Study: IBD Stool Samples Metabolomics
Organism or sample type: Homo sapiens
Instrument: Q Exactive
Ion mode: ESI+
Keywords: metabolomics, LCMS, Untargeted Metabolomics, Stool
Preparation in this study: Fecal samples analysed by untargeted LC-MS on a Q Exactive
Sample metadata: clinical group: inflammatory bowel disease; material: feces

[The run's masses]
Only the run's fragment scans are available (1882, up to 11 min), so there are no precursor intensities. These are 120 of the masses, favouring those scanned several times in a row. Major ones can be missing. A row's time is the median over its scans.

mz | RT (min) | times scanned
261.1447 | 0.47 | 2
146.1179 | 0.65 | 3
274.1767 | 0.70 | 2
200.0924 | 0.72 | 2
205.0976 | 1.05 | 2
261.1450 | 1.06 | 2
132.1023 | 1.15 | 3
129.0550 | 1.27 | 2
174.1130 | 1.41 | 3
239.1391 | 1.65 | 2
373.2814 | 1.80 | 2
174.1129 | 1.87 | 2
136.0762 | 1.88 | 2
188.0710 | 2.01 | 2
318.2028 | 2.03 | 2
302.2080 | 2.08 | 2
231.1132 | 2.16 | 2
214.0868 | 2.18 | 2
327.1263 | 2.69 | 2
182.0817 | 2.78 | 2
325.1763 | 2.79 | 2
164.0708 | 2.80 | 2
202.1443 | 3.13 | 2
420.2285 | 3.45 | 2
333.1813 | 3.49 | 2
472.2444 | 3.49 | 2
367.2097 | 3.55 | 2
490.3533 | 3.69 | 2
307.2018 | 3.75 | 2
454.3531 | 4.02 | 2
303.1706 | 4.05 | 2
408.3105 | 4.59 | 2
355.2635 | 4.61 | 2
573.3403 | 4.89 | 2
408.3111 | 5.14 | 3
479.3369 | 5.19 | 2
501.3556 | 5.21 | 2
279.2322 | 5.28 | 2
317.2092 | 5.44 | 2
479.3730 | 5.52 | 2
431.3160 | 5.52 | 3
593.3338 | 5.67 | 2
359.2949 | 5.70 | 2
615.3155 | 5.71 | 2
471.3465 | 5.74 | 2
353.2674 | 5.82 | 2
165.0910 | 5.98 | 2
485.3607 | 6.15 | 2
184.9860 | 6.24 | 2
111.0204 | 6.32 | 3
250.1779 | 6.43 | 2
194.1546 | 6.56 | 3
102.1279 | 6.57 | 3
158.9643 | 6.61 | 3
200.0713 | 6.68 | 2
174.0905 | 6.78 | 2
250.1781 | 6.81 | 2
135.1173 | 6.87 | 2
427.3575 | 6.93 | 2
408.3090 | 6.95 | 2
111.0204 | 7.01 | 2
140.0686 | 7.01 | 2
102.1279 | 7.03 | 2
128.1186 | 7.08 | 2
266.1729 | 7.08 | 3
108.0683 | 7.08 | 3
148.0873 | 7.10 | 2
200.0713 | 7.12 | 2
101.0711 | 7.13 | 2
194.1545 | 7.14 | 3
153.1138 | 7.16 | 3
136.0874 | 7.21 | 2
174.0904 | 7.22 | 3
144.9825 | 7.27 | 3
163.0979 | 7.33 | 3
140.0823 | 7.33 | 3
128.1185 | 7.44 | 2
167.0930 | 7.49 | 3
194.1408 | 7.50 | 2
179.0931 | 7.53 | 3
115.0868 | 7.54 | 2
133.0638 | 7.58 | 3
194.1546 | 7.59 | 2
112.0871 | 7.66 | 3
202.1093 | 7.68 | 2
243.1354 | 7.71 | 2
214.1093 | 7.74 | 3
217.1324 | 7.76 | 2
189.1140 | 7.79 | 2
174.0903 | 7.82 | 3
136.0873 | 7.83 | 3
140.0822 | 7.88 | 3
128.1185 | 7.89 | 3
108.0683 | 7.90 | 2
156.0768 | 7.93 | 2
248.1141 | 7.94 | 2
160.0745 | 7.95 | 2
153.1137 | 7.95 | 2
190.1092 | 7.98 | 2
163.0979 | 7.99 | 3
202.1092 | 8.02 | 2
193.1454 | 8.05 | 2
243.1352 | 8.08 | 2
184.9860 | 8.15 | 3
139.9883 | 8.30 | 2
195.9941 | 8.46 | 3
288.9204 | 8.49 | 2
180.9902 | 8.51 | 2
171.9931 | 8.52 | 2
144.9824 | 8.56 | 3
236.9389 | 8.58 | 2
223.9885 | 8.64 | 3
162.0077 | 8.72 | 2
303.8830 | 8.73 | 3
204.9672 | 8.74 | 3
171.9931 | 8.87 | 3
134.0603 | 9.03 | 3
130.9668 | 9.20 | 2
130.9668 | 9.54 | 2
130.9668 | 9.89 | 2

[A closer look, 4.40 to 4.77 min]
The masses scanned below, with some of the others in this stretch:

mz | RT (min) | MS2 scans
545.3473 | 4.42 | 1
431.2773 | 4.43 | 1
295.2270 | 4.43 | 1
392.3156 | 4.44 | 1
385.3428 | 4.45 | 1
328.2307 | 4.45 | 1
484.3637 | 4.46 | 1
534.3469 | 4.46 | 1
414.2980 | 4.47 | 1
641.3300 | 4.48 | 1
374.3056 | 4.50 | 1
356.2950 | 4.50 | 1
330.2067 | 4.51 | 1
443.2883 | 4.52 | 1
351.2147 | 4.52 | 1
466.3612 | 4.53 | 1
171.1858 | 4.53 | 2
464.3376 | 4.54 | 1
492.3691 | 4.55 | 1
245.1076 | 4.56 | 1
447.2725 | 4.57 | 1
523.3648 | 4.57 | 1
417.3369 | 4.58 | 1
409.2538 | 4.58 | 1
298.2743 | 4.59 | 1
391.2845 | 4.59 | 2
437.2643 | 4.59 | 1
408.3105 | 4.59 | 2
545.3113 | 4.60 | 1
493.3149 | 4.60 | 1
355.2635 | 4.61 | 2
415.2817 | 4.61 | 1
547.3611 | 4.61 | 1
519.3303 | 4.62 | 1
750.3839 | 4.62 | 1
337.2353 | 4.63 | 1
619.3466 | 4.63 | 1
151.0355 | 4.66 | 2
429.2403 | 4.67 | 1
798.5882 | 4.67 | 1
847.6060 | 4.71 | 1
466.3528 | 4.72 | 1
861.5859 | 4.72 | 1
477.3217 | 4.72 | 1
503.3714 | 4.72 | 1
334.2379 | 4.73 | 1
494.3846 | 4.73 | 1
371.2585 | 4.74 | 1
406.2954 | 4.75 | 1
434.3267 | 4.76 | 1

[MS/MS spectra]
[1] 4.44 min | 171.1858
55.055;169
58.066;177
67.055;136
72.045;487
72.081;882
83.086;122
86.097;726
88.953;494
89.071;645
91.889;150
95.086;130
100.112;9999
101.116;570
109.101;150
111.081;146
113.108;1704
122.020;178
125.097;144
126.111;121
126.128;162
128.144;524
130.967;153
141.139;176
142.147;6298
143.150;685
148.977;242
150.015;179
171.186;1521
Ion C10H23N2+, likely [M+H]+ of C10H22N2; structure open. Confidence 0.89.
Possible structures for C10H22N2 [M+H]+ (probability):
N,N,N',N'-tetraethylethene-1,2-diamine, CCN(C=CN(CC)CC)CC 17%
not listed 83%
Assigned peaks:
m/z 72.081 C4H10N+ loss of C6H13N
m/z 86.097 C5H12N+ loss of C5H11N
m/z 100.112 C6H14N+ loss of C4H9N
m/z 113.108 C6H13N2+ loss of C4H10
m/z 128.144 C8H18N+ loss of C2H5N
m/z 171.186 C10H23N2+ (precursor)

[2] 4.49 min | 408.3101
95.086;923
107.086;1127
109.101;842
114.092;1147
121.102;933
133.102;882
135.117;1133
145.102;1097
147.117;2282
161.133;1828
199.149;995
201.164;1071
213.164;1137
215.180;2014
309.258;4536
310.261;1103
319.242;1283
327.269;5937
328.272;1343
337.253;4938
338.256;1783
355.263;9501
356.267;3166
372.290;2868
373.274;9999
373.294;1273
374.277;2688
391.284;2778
The ion is C24H42NO4+. Confidence 1.00. Class: Steroids and steroid derivatives.
Assigned peaks:
m/z 95.086 C7H11+
m/z 107.086 C8H11+
m/z 109.101 C8H13+
m/z 121.102 C9H13+
m/z 133.102 C10H13+
m/z 135.117 C10H15+
m/z 145.102 C11H13+
m/z 147.117 C11H15+
m/z 161.133 C12H17+
m/z 199.149 C15H19+
m/z 201.164 C15H21+
m/z 213.164 C16H21+
m/z 215.180 C16H23+
m/z 309.258 C23H33+
m/z 319.242 C24H31+
m/z 327.269 C23H35O+
m/z 337.253 C24H33O+
m/z 355.263 C24H35O2+ loss of 2 H2O + NH3
m/z 372.290 C24H38NO2+ loss of 2 H2O
m/z 373.274 C24H37O3+ loss of H2O + NH3
m/z 391.284 C24H39O4+ loss of NH3

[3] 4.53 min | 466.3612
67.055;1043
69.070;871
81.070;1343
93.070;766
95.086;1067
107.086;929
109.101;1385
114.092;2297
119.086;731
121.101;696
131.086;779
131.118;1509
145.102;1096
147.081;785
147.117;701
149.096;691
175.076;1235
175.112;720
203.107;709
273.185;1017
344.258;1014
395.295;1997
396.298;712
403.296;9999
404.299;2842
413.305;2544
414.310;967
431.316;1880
Fragments with one fitting formula: 149.096 C10H13O+, 147.117 C11H15+, 145.102 C11H13+, 131.118 C6H15N2O+, 131.086 C10H11+, 121.101 C9H13+, 119.086 C9H11+, 114.092 C6H12NO+, 109.101 C8H13+, 107.086 C8H11+, 95.086 C7H11+, 93.070 C7H9+, 81.070 C6H9+, 69.070 C5H9+, 67.055 C5H7+.

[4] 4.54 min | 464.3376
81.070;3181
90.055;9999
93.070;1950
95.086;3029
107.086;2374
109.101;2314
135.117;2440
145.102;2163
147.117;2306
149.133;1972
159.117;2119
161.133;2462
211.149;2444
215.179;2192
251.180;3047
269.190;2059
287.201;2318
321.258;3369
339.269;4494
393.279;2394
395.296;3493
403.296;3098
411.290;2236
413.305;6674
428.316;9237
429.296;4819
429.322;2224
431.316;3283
The ion is C27H46NO5+. Confidence 1.00. Class: Steroids and steroid derivatives.
Assigned peaks:
m/z 81.070 C6H9+
m/z 90.055 C3H8NO2+
m/z 93.070 C7H9+
m/z 95.086 C7H11+
m/z 107.086 C8H11+
m/z 109.101 C8H13+
m/z 135.117 C10H15+
m/z 145.102 C11H13+
m/z 147.117 C11H15+
m/z 149.133 C11H17+
m/z 159.117 C12H15+
m/z 161.133 C12H17+
m/z 211.149 C16H19+
m/z 215.179 C16H23+
m/z 251.180 C19H23+
m/z 287.201 C19H27O2+
m/z 321.258 C24H33+
m/z 339.269 C24H35O+
m/z 393.279 C27H37O2+
m/z 411.290 C27H39O3+ loss of 2 H2O + NH3
m/z 428.316 C27H42NO3+ loss of 2 H2O

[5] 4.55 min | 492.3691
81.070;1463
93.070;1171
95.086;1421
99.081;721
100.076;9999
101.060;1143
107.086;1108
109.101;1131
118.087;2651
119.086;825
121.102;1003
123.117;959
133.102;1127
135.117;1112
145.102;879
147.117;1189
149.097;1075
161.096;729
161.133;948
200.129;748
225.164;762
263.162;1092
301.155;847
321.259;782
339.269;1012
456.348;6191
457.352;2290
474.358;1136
Tentatively Val-DCA, CC(C)C(NC(=O)CCC(C)C1CCC2C3CCC4CC(O)CCC4(C)C3CC(O)C12C)C(=O)O or a related isomer (C29H49NO5, [M+H]+). Confidence 0.70. Class: Steroids and steroid derivatives.
Assigned peaks:
m/z 81.070 C6H9+
m/z 93.070 C7H9+
m/z 95.086 C7H11+
m/z 99.081 C6H11O+
m/z 100.076 C5H10NO+
m/z 101.060 C5H9O2+
m/z 107.086 C8H11+
m/z 109.101 C8H13+
m/z 118.087 C5H12NO2+
m/z 119.086 C9H11+
m/z 121.102 C9H13+
m/z 123.117 C9H15+
m/z 133.102 C10H13+
m/z 135.117 C10H15+
m/z 145.102 C11H13+
m/z 147.117 C11H15+
m/z 149.097 C10H13O+
m/z 161.096 C11H13O+
m/z 161.133 C12H17+
m/z 200.129 C10H18NO3+
m/z 225.164 C17H21+
m/z 456.348 C29H46NO3+ loss of 2 H2O
m/z 474.358 C29H48NO4+ loss of H2O

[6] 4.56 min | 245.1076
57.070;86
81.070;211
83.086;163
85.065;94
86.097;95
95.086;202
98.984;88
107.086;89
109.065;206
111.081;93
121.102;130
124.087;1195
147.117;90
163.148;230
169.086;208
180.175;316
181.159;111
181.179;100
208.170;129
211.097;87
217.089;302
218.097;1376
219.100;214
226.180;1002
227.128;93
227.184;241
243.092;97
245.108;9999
Tentative composition C17H13N2+. The call may need more than this one scan.

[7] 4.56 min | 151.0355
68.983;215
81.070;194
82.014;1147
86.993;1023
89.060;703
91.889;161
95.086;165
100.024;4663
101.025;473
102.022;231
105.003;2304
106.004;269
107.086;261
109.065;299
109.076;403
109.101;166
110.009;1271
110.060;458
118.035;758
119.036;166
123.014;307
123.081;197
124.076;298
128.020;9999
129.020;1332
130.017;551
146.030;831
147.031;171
Likely magnesium adduct ion: MgC5H7N2O2+. Confidence 0.79.

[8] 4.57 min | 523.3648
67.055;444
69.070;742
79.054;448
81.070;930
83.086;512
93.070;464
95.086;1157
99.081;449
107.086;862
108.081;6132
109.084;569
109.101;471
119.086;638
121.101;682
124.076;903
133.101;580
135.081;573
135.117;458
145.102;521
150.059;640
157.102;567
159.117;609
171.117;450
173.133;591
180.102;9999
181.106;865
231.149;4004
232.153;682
Ranked ion formulas (unconfirmed): C31H47N4O3+, score 0.08. Fragments with one fitting formula: 173.133 C13H17+, 159.117 C12H15+, 157.102 C12H13+, 145.102 C11H13+, 135.081 C9H11O+, 133.101 C10H13+, 124.076 C7H10NO+, 121.101 C9H13+, 119.086 C9H11+, 108.081 C7H10N+, 107.086 C8H11+, 95.086 C7H11+, 83.086 C6H11+, 81.070 C6H9+, 69.070 C5H9+.

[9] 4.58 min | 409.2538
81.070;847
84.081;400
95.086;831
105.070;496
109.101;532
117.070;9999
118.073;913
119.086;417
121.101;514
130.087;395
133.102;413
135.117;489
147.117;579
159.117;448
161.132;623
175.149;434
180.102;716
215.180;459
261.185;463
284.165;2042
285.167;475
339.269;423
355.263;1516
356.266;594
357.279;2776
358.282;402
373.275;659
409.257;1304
Fragments with one fitting formula: 161.132 C12H17+, 147.117 C11H15+, 121.101 C9H13+, 117.070 C9H9+, 109.101 C8H13+, 95.086 C7H11+, 81.070 C6H9+.

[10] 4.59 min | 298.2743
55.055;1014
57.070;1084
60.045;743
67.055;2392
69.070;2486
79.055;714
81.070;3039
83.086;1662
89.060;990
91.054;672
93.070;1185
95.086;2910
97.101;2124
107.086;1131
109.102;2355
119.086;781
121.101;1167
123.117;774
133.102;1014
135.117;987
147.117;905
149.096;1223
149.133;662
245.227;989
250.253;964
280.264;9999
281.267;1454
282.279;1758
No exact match. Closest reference: SPB 17:1;O2 ([M+H]+ 286.2741), shifted by +12.0000 (+C). (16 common, 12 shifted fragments) So [M+H]+ of C18H35NO2. The formula is firmer than the structure.
Assigned peaks:
m/z 55.055 C4H7+
m/z 57.070 C4H9+
m/z 60.045 C2H6NO+
m/z 67.055 C5H7+
m/z 69.070 C5H9+
m/z 79.055 C6H7+
m/z 81.070 C6H9+
m/z 83.086 C6H11+
m/z 91.054 C7H7+
m/z 93.070 C7H9+
m/z 95.086 C7H11+
m/z 97.101 C7H13+
m/z 107.086 C8H11+
m/z 109.102 C8H13+
m/z 119.086 C9H11+
m/z 121.101 C9H13+
m/z 123.117 C9H15+
m/z 133.102 C10H13+
m/z 135.117 C10H15+
m/z 147.117 C11H15+
m/z 149.133 C11H17+
m/z 250.253 C17H32N+ loss of CH4O2
m/z 280.264 C18H34NO+ loss of H2O

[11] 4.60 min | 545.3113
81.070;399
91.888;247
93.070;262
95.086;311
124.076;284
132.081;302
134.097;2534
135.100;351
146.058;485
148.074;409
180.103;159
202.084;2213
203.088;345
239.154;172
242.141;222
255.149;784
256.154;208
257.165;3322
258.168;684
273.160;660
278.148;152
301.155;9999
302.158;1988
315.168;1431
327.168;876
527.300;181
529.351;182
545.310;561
Tentative composition C32H41N4O4+. Confidence 0.74. Class: Tetrapyrroles and derivatives.
Possible structures for C32H40N4O4 [M+H]+ (probability):
CCC1=C(C)C(=O)NC1=Cc1[nH]c(Cc2[nH]c(C=C3NC(=O)C(C)=C3CC)c(C)c2CCC(=O)O)c(CC)c1C 11%
CCC1=C(C)C(=O)NC1=Cc1[nH]c(Cc2[nH]c(C=C3NC(=O)C(C)=C3CC)c(CCC(=O)O)c2C)c(CC)c1C 3%
not listed 86%
Assigned peaks:
m/z 134.097 C9H12N+
m/z 202.084 C10H10N4O+•
m/z 255.149 C16H19N2O+
m/z 257.165 C16H21N2O+
m/z 273.160 C16H21N2O2+
m/z 301.155 C17H21N2O3+
m/z 545.310 C32H41N4O4+ (precursor)

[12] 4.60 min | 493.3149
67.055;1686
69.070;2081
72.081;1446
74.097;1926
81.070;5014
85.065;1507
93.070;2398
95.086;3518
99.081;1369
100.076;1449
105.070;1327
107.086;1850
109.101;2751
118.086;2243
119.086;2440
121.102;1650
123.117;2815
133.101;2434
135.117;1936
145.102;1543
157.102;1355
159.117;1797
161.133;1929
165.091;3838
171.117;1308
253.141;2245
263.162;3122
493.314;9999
Fragments with one fitting formula: 171.117 C13H15+, 161.133 C12H17+, 159.117 C12H15+, 157.102 C12H13+, 145.102 C11H13+, 135.117 C10H15+, 133.101 C10H13+, 123.117 C9H15+, 121.102 C9H13+, 119.086 C9H11+, 118.086 C5H12NO2+, 109.101 C8H13+, 107.086 C8H11+, 105.070 C8H9+, 100.076 C5H10NO+, 99.081 C6H11O+, 95.086 C7H11+, 93.070 C7H9+, 85.065 C5H9O+, 81.070 C6H9+, 74.097 C4H12N+, 72.081 C4H10N+, 69.070 C5H9+, 67.055 C5H7+.

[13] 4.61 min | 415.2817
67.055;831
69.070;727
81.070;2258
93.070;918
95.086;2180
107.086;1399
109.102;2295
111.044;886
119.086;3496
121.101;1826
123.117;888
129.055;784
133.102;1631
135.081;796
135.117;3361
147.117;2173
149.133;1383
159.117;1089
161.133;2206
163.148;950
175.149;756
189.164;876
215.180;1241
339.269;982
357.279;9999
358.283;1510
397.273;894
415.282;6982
Level 3: C24H40O4 | [M+Na]+ | ChenoDeoxyCholic acid or isomer | CC(CCC(=O)O)C1CCC2C3C(O)CC4CC(O)CCC4(C)C3CCC12C Could also be CC(CCC(=O)O)C1CCC2C3CCC4C(O)C(O)CCC4(C)C3CCC12C. Class: Steroids and steroid derivatives.
Assigned peaks:
m/z 95.086 C7H11+
m/z 107.086 C8H11+
m/z 109.102 C8H13+
m/z 119.086 C9H11+
m/z 121.101 C9H13+
m/z 123.117 C9H15+
m/z 133.102 C10H13+
m/z 135.117 C10H15+
m/z 147.117 C11H15+
m/z 149.133 C11H17+
m/z 159.117 C12H15+
m/z 161.133 C12H17+
m/z 163.148 C12H19+
m/z 175.149 C13H19+
m/z 189.164 C14H21+
m/z 215.180 C16H23+
m/z 357.279 C24H37O2+
m/z 397.273 C24H38NaO3+ loss of H2O
m/z 415.282 C24H40NaO4+ (precursor)

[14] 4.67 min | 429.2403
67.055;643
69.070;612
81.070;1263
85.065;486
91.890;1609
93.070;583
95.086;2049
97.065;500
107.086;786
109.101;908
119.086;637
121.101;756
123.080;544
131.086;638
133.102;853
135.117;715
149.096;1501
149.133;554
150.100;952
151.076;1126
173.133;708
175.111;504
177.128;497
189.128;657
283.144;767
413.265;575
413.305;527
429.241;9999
Tentative composition C24H38KO4+. Confidence 0.78.
Assigned peaks:
m/z 67.055 C5H7+
m/z 69.070 C5H9+
m/z 81.070 C6H9+
m/z 85.065 C5H9O+
m/z 93.070 C7H9+
m/z 95.086 C7H11+
m/z 97.065 C6H9O+
m/z 107.086 C8H11+
m/z 109.101 C8H13+
m/z 119.086 C9H11+
m/z 121.101 C9H13+
m/z 123.080 C8H11O+
m/z 131.086 C10H11+
m/z 133.102 C10H13+
m/z 135.117 C10H15+
m/z 149.096 C10H13O+
m/z 149.133 C11H17+
m/z 151.076 C9H11O2+
m/z 173.133 C13H17+
m/z 175.111 C12H15O+
m/z 177.128 C12H17O+
m/z 189.128 C13H17O+
m/z 429.241 C24H38KO4+ (precursor)

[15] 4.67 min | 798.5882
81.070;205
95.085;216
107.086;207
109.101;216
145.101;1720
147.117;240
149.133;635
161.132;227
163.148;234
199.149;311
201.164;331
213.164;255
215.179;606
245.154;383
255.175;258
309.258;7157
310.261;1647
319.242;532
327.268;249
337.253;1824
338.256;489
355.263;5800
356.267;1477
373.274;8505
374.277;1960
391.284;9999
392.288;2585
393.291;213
The ion is C48H80NO8+. Another ion of the same compound would help confirm this. Confidence 0.95.
Assigned peaks:
m/z 145.101 C11H13+
m/z 149.133 C11H17+
m/z 215.179 C16H23+
m/z 309.258 C23H33+
m/z 319.242 C24H31+
m/z 337.253 C24H33O+
m/z 355.263 C24H35O2+
m/z 373.274 C24H37O3+
m/z 391.284 C24H39O4+

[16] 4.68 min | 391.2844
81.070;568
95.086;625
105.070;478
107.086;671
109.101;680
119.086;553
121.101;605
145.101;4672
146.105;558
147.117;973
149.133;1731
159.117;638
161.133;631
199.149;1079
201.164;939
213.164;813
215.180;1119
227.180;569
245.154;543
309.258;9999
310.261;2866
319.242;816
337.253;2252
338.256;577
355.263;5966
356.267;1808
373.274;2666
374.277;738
[M+H]+, C24H38O4, CC(CCC(=O)O)C1CCC2C3CCC4CC(O)CCC4(C)C3CC(=O)C12C, 12-Ketolithocholic acid [level 2].
Assigned peaks:
m/z 81.070 C6H9+
m/z 95.086 C7H11+
m/z 105.070 C8H9+
m/z 107.086 C8H11+
m/z 109.101 C8H13+
m/z 119.086 C9H11+
m/z 121.101 C9H13+
m/z 145.101 C11H13+
m/z 147.117 C11H15+
m/z 149.133 C11H17+
m/z 159.117 C12H15+
m/z 161.133 C12H17+
m/z 199.149 C15H19+
m/z 201.164 C15H21+
m/z 213.164 C16H21+
m/z 215.180 C16H23+
m/z 227.180 C17H23+
m/z 245.154 C16H21O2+
m/z 309.258 C23H33+
m/z 319.242 C24H31+
m/z 337.253 C24H33O+ loss of 3 H2O
m/z 355.263 C24H35O2+ loss of 2 H2O
m/z 373.274 C24H37O3+ loss of H2O

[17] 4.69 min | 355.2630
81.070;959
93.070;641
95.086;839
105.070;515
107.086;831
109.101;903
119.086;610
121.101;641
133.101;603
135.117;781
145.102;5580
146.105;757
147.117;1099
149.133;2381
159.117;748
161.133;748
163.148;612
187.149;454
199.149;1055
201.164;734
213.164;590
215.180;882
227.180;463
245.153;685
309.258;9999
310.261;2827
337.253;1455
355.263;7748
The ion is C24H35O2+. Confidence 1.00. Class: Steroids and steroid derivatives. Possibly formed in the source.
Assigned peaks:
m/z 81.070 C6H9+
m/z 93.070 C7H9+
m/z 95.086 C7H11+
m/z 105.070 C8H9+
m/z 107.086 C8H11+
m/z 109.101 C8H13+
m/z 119.086 C9H11+
m/z 121.101 C9H13+
m/z 133.101 C10H13+
m/z 135.117 C10H15+
m/z 145.102 C11H13+
m/z 147.117 C11H15+
m/z 149.133 C11H17+
m/z 159.117 C12H15+
m/z 161.133 C12H17+
m/z 163.148 C12H19+
m/z 187.149 C14H19+
m/z 199.149 C15H19+
m/z 201.164 C15H21+
m/z 213.164 C16H21+
m/z 215.180 C16H23+
m/z 227.180 C17H23+
m/z 245.153 C16H21O2+
m/z 309.258 C23H33+ loss of CH2O2
m/z 337.253 C24H33O+ loss of H2O
m/z 355.263 C24H35O2+ (precursor)

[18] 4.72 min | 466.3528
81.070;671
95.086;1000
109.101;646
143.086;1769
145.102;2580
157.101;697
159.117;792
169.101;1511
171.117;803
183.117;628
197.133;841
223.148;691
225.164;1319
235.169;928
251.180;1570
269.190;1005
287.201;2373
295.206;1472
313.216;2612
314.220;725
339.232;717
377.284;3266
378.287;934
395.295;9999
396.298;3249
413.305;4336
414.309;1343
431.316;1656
Ion C27H48NO5+, likely [M+NH4]+ of C27H44O5; structure open. Confidence 0.98. Class: Steroids and steroid derivatives.
Possible structures for C27H44O5 [M+NH4]+ (probability):
3alpha,12alpha-Dihydroxy-7-oxo-5beta-cholestan-26-oic acid, CC(CCCC(C)C1CCC2C3C(=O)CC4CC(O)CCC4(C)C3CC(O)C12C)C(=O)O 15%
CC1(C)CCC(C(C)(O)C2CCC3(O)C4=CCC5CC(O)C(O)CC5(C)C4CCC23C)O1 4%
not listed 81%
Assigned peaks:
m/z 81.070 C6H9+
m/z 95.086 C7H11+
m/z 109.101 C8H13+
m/z 143.086 C11H11+
m/z 145.102 C11H13+
m/z 157.101 C12H13+
m/z 159.117 C12H15+
m/z 169.101 C13H13+
m/z 171.117 C13H15+
m/z 183.117 C14H15+
m/z 197.133 C15H17+
m/z 223.148 C17H19+
m/z 225.164 C17H21+
m/z 235.169 C15H23O2+
m/z 251.180 C19H23+
m/z 377.284 C27H37O+
m/z 395.295 C27H39O2+
m/z 413.305 C27H41O3+ loss of 2 H2O + NH3
m/z 431.316 C27H43O4+ loss of H2O + NH3

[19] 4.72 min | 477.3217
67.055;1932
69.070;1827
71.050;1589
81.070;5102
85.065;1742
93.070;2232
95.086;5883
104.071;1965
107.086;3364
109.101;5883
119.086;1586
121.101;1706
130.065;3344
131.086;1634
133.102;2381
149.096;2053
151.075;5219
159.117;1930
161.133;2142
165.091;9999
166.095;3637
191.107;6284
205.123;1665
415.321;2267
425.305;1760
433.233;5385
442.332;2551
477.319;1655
The ion is C28H45O6+. Another ion of the same compound would help confirm this. Confidence 0.92.
Assigned peaks:
m/z 67.055 C5H7+
m/z 69.070 C5H9+
m/z 71.050 C4H7O+
m/z 81.070 C6H9+
m/z 85.065 C5H9O+
m/z 93.070 C7H9+
m/z 95.086 C7H11+
m/z 107.086 C8H11+
m/z 109.101 C8H13+
m/z 119.086 C9H11+
m/z 121.101 C9H13+
m/z 131.086 C10H11+
m/z 133.102 C10H13+
m/z 149.096 C10H13O+
m/z 151.075 C9H11O2+
m/z 159.117 C12H15+
m/z 161.133 C12H17+
m/z 165.091 C10H13O2+
m/z 191.107 C12H15O2+
m/z 205.123 C13H17O2+
m/z 415.321 C27H43O3+ loss of CH2O3
m/z 477.319 C28H45O6+ (precursor)

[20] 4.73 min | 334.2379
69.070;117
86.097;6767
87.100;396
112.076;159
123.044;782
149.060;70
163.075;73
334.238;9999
Ion C20H32NO3+, likely [M+H]+ of C20H31NO3; structure open. Confidence 0.95. Class: Piperidines.
Possible structures for C20H31NO3 [M+H]+ (probability):
O=C(CCCCCCCCc1ccc(O)c(O)c1)N1CCCCC1 (in silico) 22%
not listed 78%
Assigned peaks:
m/z 86.097 C5H12N+
m/z 123.044 C7H7O2+
m/z 334.238 C20H32NO3+ (precursor)

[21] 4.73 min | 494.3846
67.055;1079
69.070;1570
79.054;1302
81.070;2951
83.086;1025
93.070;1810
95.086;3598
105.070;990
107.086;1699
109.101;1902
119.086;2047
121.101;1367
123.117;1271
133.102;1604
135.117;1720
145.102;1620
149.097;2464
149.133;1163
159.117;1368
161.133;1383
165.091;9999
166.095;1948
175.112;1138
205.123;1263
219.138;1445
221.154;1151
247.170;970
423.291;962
The ion is C29H52NO5+. Confidence 0.99.
Assigned peaks:
m/z 67.055 C5H7+
m/z 69.070 C5H9+
m/z 79.054 C6H7+
m/z 81.070 C6H9+
m/z 83.086 C6H11+
m/z 93.070 C7H9+
m/z 95.086 C7H11+
m/z 105.070 C8H9+
m/z 107.086 C8H11+
m/z 109.101 C8H13+
m/z 119.086 C9H11+
m/z 121.101 C9H13+
m/z 123.117 C9H15+
m/z 133.102 C10H13+
m/z 135.117 C10H15+
m/z 145.102 C11H13+
m/z 149.097 C10H13O+
m/z 149.133 C11H17+
m/z 159.117 C12H15+
m/z 161.133 C12H17+
m/z 165.091 C10H13O2+
m/z 175.112 C12H15O+
m/z 205.123 C13H17O2+
m/z 219.138 C14H19O2+
m/z 221.154 C14H21O2+
m/z 247.170 C16H23O2+

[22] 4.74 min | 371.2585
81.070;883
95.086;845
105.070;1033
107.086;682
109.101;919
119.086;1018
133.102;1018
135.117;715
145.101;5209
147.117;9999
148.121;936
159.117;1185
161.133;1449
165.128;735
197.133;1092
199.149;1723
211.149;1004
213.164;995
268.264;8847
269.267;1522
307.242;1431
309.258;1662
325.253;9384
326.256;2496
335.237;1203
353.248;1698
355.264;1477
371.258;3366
The ion is C24H35O3+. Confidence 1.00. Class: Steroids and steroid derivatives.
Possible structures for C24H36O4 [M+H-H2O]+ (probability):
3,12-Diketocholanic acid, CC(CCC(=O)O)C1CCC2C3CCC4CC(=O)CCC4(C)C3CC(=O)C12C 42%
not listed 58%
Assigned peaks:
m/z 81.070 C6H9+
m/z 95.086 C7H11+
m/z 105.070 C8H9+
m/z 107.086 C8H11+
m/z 109.101 C8H13+
m/z 119.086 C9H11+
m/z 133.102 C10H13+
m/z 135.117 C10H15+
m/z 145.101 C11H13+
m/z 147.117 C11H15+
m/z 159.117 C12H15+
m/z 161.133 C12H17+
m/z 165.128 C11H17O+
m/z 197.133 C15H17+
m/z 199.149 C15H19+
m/z 211.149 C16H19+
m/z 213.164 C16H21+
m/z 307.242 C23H31+ loss of CH2O2 + H2O
m/z 309.258 C23H33+ loss of CH2O3
m/z 325.253 C23H33O+ loss of CH2O2
m/z 335.237 C24H31O+ loss of 2 H2O
m/z 353.248 C24H33O2+ loss of H2O
m/z 371.258 C24H35O3+ (precursor)

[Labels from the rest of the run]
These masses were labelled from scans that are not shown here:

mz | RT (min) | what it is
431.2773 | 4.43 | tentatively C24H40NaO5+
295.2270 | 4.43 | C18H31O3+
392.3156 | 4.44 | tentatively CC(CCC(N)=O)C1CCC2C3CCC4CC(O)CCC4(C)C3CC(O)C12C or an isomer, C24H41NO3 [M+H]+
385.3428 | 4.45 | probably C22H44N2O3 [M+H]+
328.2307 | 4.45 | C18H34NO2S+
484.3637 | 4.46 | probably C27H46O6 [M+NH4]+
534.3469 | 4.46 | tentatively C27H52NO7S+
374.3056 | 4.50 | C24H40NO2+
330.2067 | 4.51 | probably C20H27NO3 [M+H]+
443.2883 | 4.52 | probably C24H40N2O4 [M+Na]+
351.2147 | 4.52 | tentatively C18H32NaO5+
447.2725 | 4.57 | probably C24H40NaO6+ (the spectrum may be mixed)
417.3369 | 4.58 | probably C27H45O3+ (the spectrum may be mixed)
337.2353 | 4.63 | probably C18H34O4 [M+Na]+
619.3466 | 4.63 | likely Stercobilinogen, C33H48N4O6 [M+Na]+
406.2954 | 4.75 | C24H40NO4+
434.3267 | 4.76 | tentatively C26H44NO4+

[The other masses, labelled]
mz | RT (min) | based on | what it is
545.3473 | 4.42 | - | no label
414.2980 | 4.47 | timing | probably [M+Na]+ of the molecule that gives 392.3156 (C24H41NO3)
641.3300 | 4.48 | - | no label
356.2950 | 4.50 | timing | probably [M+H-2H2O]+ of the molecule that gives 392.3156 (C24H41NO3)
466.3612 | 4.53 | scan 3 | no label
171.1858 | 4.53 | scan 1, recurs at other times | probably C10H22N2 [M+H]+ (perhaps background, or a peak's tail)
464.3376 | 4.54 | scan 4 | C27H46NO5+
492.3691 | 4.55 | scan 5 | tentatively Val-DCA or an isomer, C29H49NO5 [M+H]+
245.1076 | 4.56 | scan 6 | tentatively C17H13N2+
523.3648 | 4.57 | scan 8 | no label
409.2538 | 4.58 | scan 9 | no label
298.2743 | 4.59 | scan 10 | probably C18H35NO2 [M+H]+
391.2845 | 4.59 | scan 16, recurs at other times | putatively 12-Ketolithocholic acid, C24H38O4 [M+H]+ (perhaps background, or a peak's tail)
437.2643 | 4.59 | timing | probably [M+2Na-H]+ of the molecule that gives 415.2817 (tentatively ChenoDeoxyCholic acid or an isomer)
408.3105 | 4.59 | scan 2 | C24H42NO4+
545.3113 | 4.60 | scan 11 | tentatively C32H41N4O4+
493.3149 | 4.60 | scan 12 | no label
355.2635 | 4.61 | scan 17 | C24H35O2+
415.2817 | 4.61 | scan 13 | tentatively ChenoDeoxyCholic acid or an isomer, C24H40O4 [M+Na]+
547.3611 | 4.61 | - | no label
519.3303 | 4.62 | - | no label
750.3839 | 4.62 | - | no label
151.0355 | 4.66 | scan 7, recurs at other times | probably a magnesium adduct ion (perhaps background, or a peak's tail)
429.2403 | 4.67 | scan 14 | tentatively C24H38KO4+
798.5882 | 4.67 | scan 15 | probably C48H80NO8+
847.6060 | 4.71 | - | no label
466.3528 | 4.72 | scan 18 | probably C27H44O5 [M+NH4]+
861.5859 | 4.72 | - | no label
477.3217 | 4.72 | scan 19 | probably C28H45O6+
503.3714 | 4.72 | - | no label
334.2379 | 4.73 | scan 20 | probably C20H31NO3 [M+H]+
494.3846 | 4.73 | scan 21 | C29H52NO5+
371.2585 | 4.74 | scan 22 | C24H35O3+

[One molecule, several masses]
- At 4.44 min, 3 masses probably come from one molecule, tentatively CC(CCC(N)=O)C1CCC2C3CCC4CC(O)CCC4(C)C3CC(O)C12C or an isomer (C24H41NO3): 392.3156 [M+H]+, 414.2980 [M+Na]+ and 356.2950 [M+H-2H2O]+.
- At 4.61 min, 2 masses probably come from one molecule, tentatively ChenoDeoxyCholic acid or an isomer (C24H40O4): 415.2817 [M+Na]+ and 437.2643 [M+2Na-H]+.